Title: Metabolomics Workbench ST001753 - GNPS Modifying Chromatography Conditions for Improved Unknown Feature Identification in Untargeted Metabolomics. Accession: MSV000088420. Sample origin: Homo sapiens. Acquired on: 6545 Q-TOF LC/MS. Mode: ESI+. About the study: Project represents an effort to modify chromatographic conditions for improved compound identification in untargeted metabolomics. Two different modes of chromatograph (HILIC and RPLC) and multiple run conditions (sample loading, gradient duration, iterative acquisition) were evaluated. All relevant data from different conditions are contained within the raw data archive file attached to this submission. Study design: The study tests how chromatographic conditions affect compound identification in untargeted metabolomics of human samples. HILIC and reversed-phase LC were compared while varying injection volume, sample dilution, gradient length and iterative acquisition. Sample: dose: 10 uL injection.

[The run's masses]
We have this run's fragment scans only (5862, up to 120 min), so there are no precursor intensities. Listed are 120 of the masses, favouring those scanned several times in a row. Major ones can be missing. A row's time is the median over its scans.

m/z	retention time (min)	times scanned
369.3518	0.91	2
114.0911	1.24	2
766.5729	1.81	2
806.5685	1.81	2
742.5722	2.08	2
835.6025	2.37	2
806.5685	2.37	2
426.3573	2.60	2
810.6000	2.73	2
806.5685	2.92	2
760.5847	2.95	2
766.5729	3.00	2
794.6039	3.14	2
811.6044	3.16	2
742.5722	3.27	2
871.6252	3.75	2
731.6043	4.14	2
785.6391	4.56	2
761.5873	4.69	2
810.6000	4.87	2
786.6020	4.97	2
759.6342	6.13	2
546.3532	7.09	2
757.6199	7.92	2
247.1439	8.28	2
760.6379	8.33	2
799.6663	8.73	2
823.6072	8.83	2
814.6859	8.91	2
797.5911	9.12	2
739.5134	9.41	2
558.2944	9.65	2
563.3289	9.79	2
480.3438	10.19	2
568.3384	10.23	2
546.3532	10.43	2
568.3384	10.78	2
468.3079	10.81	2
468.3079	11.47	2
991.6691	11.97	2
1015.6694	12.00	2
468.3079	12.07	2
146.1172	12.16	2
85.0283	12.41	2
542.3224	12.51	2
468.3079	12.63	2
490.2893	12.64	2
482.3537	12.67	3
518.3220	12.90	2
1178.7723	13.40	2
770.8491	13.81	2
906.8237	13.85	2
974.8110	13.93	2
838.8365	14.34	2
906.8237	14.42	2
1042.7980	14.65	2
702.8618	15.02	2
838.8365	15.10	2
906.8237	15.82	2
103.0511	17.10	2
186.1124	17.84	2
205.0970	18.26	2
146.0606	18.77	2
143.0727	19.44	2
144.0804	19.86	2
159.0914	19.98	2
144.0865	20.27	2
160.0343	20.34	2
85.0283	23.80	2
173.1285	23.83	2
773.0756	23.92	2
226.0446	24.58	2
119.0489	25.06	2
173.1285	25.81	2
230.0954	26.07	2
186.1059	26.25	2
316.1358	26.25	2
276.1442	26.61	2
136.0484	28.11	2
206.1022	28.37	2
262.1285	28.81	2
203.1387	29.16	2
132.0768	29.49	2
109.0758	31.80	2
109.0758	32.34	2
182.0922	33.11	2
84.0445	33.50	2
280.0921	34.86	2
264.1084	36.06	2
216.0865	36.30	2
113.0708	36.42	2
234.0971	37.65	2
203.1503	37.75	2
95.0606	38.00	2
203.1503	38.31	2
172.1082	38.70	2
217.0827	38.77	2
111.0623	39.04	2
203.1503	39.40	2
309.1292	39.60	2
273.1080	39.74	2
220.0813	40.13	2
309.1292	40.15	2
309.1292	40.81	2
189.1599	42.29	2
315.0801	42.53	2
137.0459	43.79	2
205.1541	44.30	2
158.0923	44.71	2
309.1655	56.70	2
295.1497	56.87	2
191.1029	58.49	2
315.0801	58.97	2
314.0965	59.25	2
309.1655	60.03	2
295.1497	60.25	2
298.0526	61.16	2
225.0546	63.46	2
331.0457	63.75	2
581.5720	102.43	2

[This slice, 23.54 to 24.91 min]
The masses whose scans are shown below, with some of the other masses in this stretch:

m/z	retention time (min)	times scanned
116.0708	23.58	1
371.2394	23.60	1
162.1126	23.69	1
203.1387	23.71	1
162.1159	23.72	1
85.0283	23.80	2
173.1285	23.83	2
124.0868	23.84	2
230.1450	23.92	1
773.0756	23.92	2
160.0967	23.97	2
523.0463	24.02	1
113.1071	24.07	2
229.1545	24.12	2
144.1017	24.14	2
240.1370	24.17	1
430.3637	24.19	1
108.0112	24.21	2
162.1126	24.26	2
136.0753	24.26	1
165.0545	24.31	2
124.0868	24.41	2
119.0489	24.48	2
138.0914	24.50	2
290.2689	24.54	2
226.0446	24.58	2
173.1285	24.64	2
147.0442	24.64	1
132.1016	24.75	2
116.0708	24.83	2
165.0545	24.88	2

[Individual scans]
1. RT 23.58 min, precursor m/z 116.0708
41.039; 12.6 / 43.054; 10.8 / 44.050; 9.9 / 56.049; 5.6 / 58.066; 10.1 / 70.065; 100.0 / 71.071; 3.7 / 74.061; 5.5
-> [M+H]+ of C5H9NO2; a weak lead is Proline, O=C(O)C1CCCN1 or something close to it.
Chance of each structure for C5H9NO2 [M+H]+: Proline, O=C(O)C1CCCN1, p=0.29 | not listed, p=0.71
Peak assignments: 41.039: C3H5+ (C2H5NO2 lost) | 43.054: C3H7+ (C2H3NO2 lost) | 44.050: C2H6N+ (C3H4O2 lost) | 56.049: C3H6N+ (C2H4O2 lost) | 58.066: C3H8N+ (C2H2O2 lost) | 70.065: C4H8N+ (CH2O2 lost)

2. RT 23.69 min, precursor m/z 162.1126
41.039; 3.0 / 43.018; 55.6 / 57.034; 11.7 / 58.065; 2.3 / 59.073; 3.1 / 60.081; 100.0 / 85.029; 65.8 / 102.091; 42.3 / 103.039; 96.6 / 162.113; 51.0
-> The ion is C7H16NO3+. Likely class: Organonitrogen compounds.
Peak assignments: 43.018: C2H3O+ | 57.034: C3H5O+ | 60.081: C3H10N+ | 85.029: C4H5O2+ | 102.091: C5H12NO+ (C2H4O2 lost) | 103.039: C4H7O3+ (C3H9N lost) | 162.113: C7H16NO3+ (precursor)

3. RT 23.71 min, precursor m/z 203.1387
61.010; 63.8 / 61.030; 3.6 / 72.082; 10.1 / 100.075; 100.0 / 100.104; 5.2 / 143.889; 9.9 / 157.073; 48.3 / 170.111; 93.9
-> Ion formula probably C9H19N2O3+.

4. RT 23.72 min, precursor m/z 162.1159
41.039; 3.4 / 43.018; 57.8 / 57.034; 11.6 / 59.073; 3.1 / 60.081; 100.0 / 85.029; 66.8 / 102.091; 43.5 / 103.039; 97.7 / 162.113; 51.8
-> No confident formula. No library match.

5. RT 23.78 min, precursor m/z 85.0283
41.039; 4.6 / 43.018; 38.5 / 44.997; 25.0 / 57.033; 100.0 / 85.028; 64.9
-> The ion is C4H5O2+. Another ion of the same compound would help confirm this.
Peak assignments: 41.039: C3H5+ (CO2 lost) | 43.018: C2H3O+ (C2H2O lost) | 44.997: CHO2+ (C3H4 lost) | 57.033: C3H5O+ (CO lost) | 85.028: C4H5O2+ (precursor)

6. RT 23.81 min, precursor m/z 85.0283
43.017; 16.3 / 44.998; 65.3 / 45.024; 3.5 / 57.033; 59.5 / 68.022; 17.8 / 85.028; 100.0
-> The ion is C4H5O2+. Another ion of the same compound would help confirm this.
Peak assignments: 43.017: C2H3O+ (C2H2O lost) | 44.998: CHO2+ (C3H4 lost) | 57.033: C3H5O+ (CO lost) | 85.028: C4H5O2+ (precursor)

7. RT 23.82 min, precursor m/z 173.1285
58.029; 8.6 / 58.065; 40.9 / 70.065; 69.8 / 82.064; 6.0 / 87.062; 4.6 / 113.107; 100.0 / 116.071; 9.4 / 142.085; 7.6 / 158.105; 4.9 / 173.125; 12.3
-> The ion is C8H17N2O2+.
Peak assignments: 58.029: C2H4NO+ | 58.065: C3H8N+ | 70.065: C4H8N+ | 82.064: C5H8N+ (C3H9NO2 lost) | 113.107: C6H13N2+ (C2H4O2 lost) | 116.071: C5H10NO2+ (C3H7N lost) | 142.085: C7H12NO2+ (CH5N lost)

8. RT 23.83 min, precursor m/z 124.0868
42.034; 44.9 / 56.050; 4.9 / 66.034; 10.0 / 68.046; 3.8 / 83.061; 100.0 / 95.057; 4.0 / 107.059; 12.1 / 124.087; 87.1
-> The ion is C6H10N3+.
Peak assignments: 42.034: C2H4N+ (C4H6N2 lost) | 56.050: C3H6N+ (C3H4N2 lost) | 66.034: C4H4N+ (C2H6N2 lost) | 83.061: C4H7N2+ (C2H3N lost) | 107.059: C6H7N2+ (NH3 lost) | 124.087: C6H10N3+ (precursor)

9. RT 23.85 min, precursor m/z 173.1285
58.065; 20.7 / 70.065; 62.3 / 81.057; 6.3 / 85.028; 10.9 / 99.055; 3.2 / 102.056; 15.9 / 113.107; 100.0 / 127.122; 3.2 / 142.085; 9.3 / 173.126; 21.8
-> Likely formula C8H16N2O2 ([M+H]+, ion C8H17N2O2+).
Chance of each structure for C8H16N2O2 [M+H]+: 2-(1,4-dimethylpiperazin-2-yl)acetic acid, CN1CCN(C)C(CC(=O)O)C1, p=0.41 | not listed, p=0.59
Peak assignments: 58.065: C3H8N+ | 70.065: C4H8N+ | 85.028: C4H5O2+ (C4H12N2 lost) | 102.056: C4H8NO2+ (C4H9N lost) | 113.107: C6H13N2+ (C2H4O2 lost) | 142.085: C7H12NO2+ (CH5N lost) | 173.126: C8H17N2O2+ (precursor)

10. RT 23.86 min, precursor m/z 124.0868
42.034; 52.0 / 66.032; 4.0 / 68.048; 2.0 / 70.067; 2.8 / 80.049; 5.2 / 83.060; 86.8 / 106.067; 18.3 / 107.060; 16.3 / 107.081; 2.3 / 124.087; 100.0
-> The ion is C6H10N3+.
Peak assignments: 42.034: C2H4N+ (C4H6N2 lost) | 80.049: C5H6N+ (CH4N2 lost) | 83.060: C4H7N2+ (C2H3N lost) | 107.060: C6H7N2+ (NH3 lost) | 124.087: C6H10N3+ (precursor)

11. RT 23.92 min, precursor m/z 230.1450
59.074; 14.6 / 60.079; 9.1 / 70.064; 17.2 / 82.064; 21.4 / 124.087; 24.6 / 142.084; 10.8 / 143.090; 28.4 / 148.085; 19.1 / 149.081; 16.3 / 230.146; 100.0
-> By mass alone: 124.087 C6H10N3+. No confident formula. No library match.

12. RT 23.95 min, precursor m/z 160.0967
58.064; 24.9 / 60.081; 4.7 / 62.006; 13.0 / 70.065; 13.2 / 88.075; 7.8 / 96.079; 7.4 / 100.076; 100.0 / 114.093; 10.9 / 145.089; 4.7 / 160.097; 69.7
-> Likely formula C7H13NO3 ([M+H]+, ion C7H14NO3+).
Chance of each structure for C7H13NO3 [M+H]+: C2:0 N-Acyl 5-aminovaleric acid, CC(=O)NCCCCC(=O)O, p=0.35 | not listed, p=0.65
Peak assignments: 58.064: C3H8N+ | 60.081: C3H10N+ | 70.065: C4H8N+ (C3H6O3 lost) | 88.075: C4H10NO+ (C3H4O2 lost) | 100.076: C5H10NO+ (C2H4O2 lost) | 160.097: C7H14NO3+ (precursor)

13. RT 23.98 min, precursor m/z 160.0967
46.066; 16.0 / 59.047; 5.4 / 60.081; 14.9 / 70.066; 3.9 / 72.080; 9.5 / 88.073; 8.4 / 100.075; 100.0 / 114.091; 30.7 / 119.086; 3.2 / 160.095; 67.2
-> Neutral losses: CH2O2 to 114.091, C2H4O2 to 100.075. Ranked ion formulas (unconfirmed): C7H14NO3+, score 0.90. The first would be C7H13NO3 as [M+H]+. If C7H14NO3+: assigned product ions: 114.091 C6H12NO+, 100.075 C5H10NO+, 72.080 C4H10N+, 60.081 C3H10N+. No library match.

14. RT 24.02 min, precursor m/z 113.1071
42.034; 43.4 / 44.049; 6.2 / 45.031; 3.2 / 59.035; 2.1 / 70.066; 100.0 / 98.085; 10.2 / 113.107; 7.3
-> The ion is C6H13N2+.
Peak assignments: 42.034: C2H4N+ (C4H9N lost) | 44.049: C2H6N+ (C4H7N lost) | 70.066: C4H8N+ (C2H5N lost) | 113.107: C6H13N2+ (precursor)

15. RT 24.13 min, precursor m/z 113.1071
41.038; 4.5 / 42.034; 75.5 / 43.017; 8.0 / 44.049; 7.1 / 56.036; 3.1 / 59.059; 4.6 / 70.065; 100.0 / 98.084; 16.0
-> The ion is C6H13N2+.
Peak assignments: 41.038: C3H5+ (C3H8N2 lost) | 42.034: C2H4N+ (C4H9N lost) | 44.049: C2H6N+ (C4H7N lost) | 70.065: C4H8N+ (C2H5N lost)

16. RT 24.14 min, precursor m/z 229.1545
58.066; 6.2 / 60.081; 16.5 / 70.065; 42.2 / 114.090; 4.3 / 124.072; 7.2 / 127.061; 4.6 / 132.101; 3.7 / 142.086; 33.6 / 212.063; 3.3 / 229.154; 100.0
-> The ion is C11H21N2O3+.
Peak assignments: 58.066: C3H8N+ | 60.081: C3H10N+ | 70.065: C4H8N+ | 142.086: C7H12NO2+ (C4H9NO lost) | 229.154: C11H21N2O3+ (precursor)

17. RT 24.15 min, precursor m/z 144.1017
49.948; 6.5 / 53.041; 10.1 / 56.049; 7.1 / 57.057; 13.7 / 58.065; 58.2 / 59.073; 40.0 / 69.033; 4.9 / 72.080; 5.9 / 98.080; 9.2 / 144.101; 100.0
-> The ion is C7H14NO2+.
Chance of each structure for C7H14NO2 [M]+: trimethyl-(2-oxooxolan-3-yl)azanium, C[N+](C)(C)C1CCOC1=O, p=0.15 | 4-(trimethylammonio)but-2-enoate, C[N+](C)(C)CC=CC(=O)O, p=0.07 | not listed, p=0.78
Peak assignments: 56.049: C3H6N+ (C4H8O2 lost) | 58.065: C3H8N+ (C4H6O2 lost) | 69.033: C4H5O+ (C3H9NO lost) | 72.080: C4H10N+ (C3H4O2 lost) | 144.101: C7H14NO2+ (precursor)

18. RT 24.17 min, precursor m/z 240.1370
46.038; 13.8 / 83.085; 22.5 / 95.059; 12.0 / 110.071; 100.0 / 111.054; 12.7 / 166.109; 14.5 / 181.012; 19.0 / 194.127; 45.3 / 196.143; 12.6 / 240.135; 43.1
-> By mass alone: 83.085 C6H11+. No confident formula. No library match.

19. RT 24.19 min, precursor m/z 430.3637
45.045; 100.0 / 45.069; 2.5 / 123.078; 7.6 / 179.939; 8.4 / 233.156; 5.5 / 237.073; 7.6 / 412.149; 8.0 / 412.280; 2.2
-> Ranked ion formulas (unconfirmed): C23H48N3O4+, score 0.33. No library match.

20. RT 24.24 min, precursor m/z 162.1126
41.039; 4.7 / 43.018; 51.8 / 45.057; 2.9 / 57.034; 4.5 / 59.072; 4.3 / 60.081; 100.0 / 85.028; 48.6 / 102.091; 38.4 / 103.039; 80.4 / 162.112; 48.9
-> The ion is C7H16NO3+.
Peak assignments: 41.039: C3H5+ | 43.018: C2H3O+ | 57.034: C3H5O+ | 60.081: C3H10N+ | 85.028: C4H5O2+ | 102.091: C5H12NO+ (C2H4O2 lost) | 103.039: C4H7O3+ (C3H9N lost) | 162.112: C7H16NO3+ (precursor)

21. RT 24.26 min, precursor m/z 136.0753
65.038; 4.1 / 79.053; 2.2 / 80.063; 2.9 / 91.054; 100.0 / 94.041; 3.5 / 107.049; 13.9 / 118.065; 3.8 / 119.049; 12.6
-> The ion is C8H10NO+. Likely class: Phenols.
Peak assignments: 65.038: C5H5+ (C3H5NO lost) | 91.054: C7H7+ (CH3NO lost) | 107.049: C7H7O+ (CH3N lost) | 119.049: C8H7O+ (NH3 lost)

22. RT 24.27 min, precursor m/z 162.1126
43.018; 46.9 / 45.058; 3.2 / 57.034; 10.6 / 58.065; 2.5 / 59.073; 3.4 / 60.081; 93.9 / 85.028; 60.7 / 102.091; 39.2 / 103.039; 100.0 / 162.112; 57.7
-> The ion is C7H16NO3+.
Peak assignments: 43.018: C2H3O+ | 57.034: C3H5O+ | 60.081: C3H10N+ | 85.028: C4H5O2+ | 102.091: C5H12NO+ (C2H4O2 lost) | 103.039: C4H7O3+ (C3H9N lost) | 162.112: C7H16NO3+ (precursor)

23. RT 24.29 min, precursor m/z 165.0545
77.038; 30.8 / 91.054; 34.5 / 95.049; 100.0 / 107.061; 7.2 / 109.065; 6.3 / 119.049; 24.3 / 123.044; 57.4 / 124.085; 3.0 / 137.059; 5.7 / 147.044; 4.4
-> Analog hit: Tropic acid | O=C(O)C(CO)c1ccccc1 | [M+H-H2O]+ | delta +15.9949 | +O. 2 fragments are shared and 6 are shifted. Ion formula C9H9O3+. Reads as an extra oxygen (hydroxylated or oxidized form). The formula is firmer than the structure.
Peak assignments: 77.038: C6H5+ (C3H4O3 lost) | 91.054: C7H7+ (C2H2O3 lost) | 95.049: C6H7O+ (C3H2O2 lost) | 109.065: C7H9O+ (C2O2 lost) | 119.049: C8H7O+ (CH2O2 lost) | 123.044: C7H7O2+ (C2H2O lost) | 137.059: C8H9O2+ (CO lost) | 147.044: C9H7O2+ (H2O lost)

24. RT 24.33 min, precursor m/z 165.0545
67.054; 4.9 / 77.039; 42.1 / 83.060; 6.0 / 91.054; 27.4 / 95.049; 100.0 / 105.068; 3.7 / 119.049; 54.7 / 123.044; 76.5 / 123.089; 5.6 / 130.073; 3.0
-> Level 3: related to the [M+H-H2O]+ ion of Tropic acid, O=C(O)C(CO)c1ccccc1, with +O (+15.9949 Da). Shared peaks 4, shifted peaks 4. Ion formula C9H9O3+. Reads as an extra oxygen (hydroxylated or oxidized form). The link is tentative.
Peak assignments: 77.039: C6H5+ (C3H4O3 lost) | 91.054: C7H7+ (C2H2O3 lost) | 95.049: C6H7O+ (C3H2O2 lost) | 119.049: C8H7O+ (CH2O2 lost) | 123.044: C7H7O2+ (C2H2O lost)

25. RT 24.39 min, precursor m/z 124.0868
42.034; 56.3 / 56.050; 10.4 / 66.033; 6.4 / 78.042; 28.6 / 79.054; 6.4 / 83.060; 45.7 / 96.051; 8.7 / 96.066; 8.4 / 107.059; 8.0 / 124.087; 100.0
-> The ion is C6H10N3+.
Peak assignments: 42.034: C2H4N+ (C4H6N2 lost) | 56.050: C3H6N+ (C3H4N2 lost) | 66.033: C4H4N+ (C2H6N2 lost) | 83.060: C4H7N2+ (C2H3N lost) | 107.059: C6H7N2+ (NH3 lost) | 124.087: C6H10N3+ (precursor)

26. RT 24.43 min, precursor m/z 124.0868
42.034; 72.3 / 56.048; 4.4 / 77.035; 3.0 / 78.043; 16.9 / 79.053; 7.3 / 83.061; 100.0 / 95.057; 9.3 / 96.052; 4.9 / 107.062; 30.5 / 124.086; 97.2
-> The ion is C6H10N3+. A better scan would help confirm this.
Peak assignments: 42.034: C2H4N+ (C4H6N2 lost) | 83.061: C4H7N2+ (C2H3N lost) | 124.086: C6H10N3+ (precursor)

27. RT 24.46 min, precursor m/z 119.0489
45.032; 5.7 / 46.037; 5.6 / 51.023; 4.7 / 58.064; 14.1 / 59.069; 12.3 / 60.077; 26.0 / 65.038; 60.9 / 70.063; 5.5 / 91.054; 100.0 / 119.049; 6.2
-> The ion is C8H7O+.
Peak assignments: 51.023: C4H3+ (C4H4O lost) | 65.038: C5H5+ (C3H2O lost) | 91.054: C7H7+ (CO lost) | 119.049: C8H7O+ (precursor)

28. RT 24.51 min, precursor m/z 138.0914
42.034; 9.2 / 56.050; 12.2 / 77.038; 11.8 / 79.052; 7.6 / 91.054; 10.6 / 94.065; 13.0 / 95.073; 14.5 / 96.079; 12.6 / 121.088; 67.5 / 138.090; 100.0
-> Likely formula C8H11NO ([M+H]+, ion C8H12NO+).
Chance of each structure: 2,4,6-Trimethylpyridine 1-oxide, Cc1cc(C)[n+]([O-])c(C)c1 as [M+H]+, p=0.25 | 1-hydroxy-2,4,5-trimethylpyridin-1-ium, Cc1cc(C)[n+](O)cc1C as [M]+, p=0.13 | 1-hydroxy-2,3,6-trimethylpyridin-1-ium, Cc1ccc(C)[n+](O)c1C as [M]+, p=0.09 | 1-hydroxy-2,3,4-trimethylpyridin-1-ium, Cc1cc[n+](O)c(C)c1C as [M]+, p=0.07 | 2,3,5-trimethyl-1-oxidopyridin-1-ium, Cc1cc(C)c(C)[n+]([O-])c1 as [M+H]+, p=0.04 | not listed, p=0.42
Peak assignments: 42.034: C2H4N+ (C6H8O lost) | 56.050: C3H6N+ (C5H6O lost) | 77.038: C6H5+ (C2H7NO lost) | 91.054: C7H7+ (CH5NO lost) | 94.065: C6H8N+ (C2H4O lost) | 121.088: C8H11N+• | 138.090: C8H12NO+ (precursor)

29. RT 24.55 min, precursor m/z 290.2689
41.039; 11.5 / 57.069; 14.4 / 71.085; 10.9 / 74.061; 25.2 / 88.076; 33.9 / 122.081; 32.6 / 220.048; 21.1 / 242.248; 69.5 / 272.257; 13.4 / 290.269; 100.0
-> The ion is C16H36NO3+.
Peak assignments: 41.039: C3H5+ | 57.069: C4H9+ | 71.085: C5H11+ | 74.061: C3H8NO+ | 88.076: C4H10NO+ | 122.081: C4H12NO3+ | 242.248: C15H32NO+ (CH4O2 lost) | 272.257: C16H34NO2+ (H2O lost) | 290.269: C16H36NO3+ (precursor)

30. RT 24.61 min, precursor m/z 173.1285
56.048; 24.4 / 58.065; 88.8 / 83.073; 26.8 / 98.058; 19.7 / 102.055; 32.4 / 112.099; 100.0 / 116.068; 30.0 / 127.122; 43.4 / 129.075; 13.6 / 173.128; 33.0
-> Likely formula C8H16N2O2 ([M+H]+, ion C8H17N2O2+).
Peak assignments: 58.065: C3H8N+ | 102.055: C4H8NO2+ (C4H9N lost) | 127.122: C7H15N2+ (CH2O2 lost) | 173.128: C8H17N2O2+ (precursor)

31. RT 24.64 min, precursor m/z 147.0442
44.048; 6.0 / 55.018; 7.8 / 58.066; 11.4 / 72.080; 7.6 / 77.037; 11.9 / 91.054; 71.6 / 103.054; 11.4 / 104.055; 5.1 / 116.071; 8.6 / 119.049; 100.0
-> The ion is C9H7O2+.
Peak assignments: 55.018: C3H3O+ (C6H4O lost) | 77.037: C6H5+ (C3H2O2 lost) | 91.054: C7H7+ (C2O2 lost) | 103.054: C8H7+ (CO2 lost) | 119.049: C8H7O+ (CO lost)

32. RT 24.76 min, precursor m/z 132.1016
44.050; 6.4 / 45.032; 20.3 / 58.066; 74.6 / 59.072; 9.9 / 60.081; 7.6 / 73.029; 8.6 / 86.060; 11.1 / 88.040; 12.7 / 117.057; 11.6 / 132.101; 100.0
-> Likely formula C6H13NO2 ([M+H]+, ion C6H14NO2+).
Peak assignments: 44.050: C2H6N+ (C4H8O2 lost) | 58.066: C3H8N+ (C3H6O2 lost) | 60.081: C3H10N+ (C3H4O2 lost) | 73.029: C3H5O2+ (C3H9N lost) | 86.060: C4H8NO+ (C2H6O lost) | 88.040: C3H6NO2+ (C3H8 lost) | 132.101: C6H14NO2+ (precursor)

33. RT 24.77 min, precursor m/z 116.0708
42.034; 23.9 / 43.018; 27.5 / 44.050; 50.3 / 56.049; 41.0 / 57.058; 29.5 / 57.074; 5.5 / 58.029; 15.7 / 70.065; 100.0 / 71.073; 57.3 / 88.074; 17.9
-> The ion is C5H10NO2+.
Peak assignments: 42.034: C2H4N+ (C3H6O2 lost) | 43.018: C2H3O+ (C3H7NO lost) | 44.050: C2H6N+ (C3H4O2 lost) | 56.049: C3H6N+ (C2H4O2 lost) | 58.029: C2H4NO+ (C3H6O lost) | 70.065: C4H8N+ (CH2O2 lost)

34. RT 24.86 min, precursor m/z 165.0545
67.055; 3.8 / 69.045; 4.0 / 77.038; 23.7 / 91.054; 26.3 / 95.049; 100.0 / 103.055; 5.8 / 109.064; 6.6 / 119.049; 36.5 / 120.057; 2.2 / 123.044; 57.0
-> Level 3: related to the [M+H-H2O]+ ion of Tropic acid, O=C(O)C(CO)c1ccccc1, with +O (+15.9949 Da). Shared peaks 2, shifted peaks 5. That gives C9H9O3+. Probably an extra oxygen (hydroxylated or oxidized form); the site is not known. The link is tentative.
Peak assignments: 77.038: C6H5+ (C3H4O3 lost) | 91.054: C7H7+ (C2H2O3 lost) | 95.049: C6H7O+ (C3H2O2 lost) | 103.055: C8H7+ (CH2O3 lost) | 109.064: C7H9O+ (C2O2 lost) | 119.049: C8H7O+ (CH2O2 lost) | 123.044: C7H7O2+ (C2H2O lost)

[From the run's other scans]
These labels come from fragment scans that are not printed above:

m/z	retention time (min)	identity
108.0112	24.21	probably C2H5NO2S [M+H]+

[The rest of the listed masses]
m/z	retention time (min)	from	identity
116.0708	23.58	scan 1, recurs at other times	tentatively Proline or an isomer, C5H9NO2 [M+H]+ (perhaps background, or a peak's tail)
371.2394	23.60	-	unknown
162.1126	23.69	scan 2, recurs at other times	C7H16NO3+ (perhaps background, or a peak's tail)
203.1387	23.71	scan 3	tentatively C9H19N2O3+
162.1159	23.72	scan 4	unknown
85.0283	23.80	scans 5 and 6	probably C4H5O2+
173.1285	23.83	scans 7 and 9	probably C8H16N2O2 [M+H]+
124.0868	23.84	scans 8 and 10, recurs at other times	C6H10N3+ (perhaps background, or a peak's tail)
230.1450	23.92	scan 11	unknown
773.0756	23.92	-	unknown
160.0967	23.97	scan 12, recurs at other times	probably C7H13NO3 [M+H]+ (perhaps background, or a peak's tail)
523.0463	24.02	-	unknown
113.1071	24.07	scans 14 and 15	C6H13N2+
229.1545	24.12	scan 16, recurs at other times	C11H21N2O3+ (perhaps background, or a peak's tail)
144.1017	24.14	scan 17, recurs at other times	C7H14NO2+ (perhaps background, or a peak's tail)
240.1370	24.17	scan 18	unknown
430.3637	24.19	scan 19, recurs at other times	unknown (perhaps background, or a peak's tail)
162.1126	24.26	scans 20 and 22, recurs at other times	C7H16NO3+ (perhaps background, or a peak's tail)
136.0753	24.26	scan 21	C8H10NO+
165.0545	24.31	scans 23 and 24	C9H9O3+
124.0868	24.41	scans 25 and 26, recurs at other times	C6H10N3+ (perhaps background, or a peak's tail)
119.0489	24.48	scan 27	C8H7O+
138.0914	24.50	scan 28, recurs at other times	probably C8H11NO [M+H]+ (perhaps background, or a peak's tail)
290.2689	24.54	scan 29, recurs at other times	C16H36NO3+ (perhaps background, or a peak's tail)
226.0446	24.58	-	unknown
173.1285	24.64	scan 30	probably C8H16N2O2 [M+H]+
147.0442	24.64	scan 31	C9H7O2+
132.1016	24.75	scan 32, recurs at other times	probably C6H13NO2 [M+H]+ (perhaps background, or a peak's tail)
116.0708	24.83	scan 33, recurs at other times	C5H10NO2+ (perhaps background, or a peak's tail)
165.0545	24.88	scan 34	C9H9O3+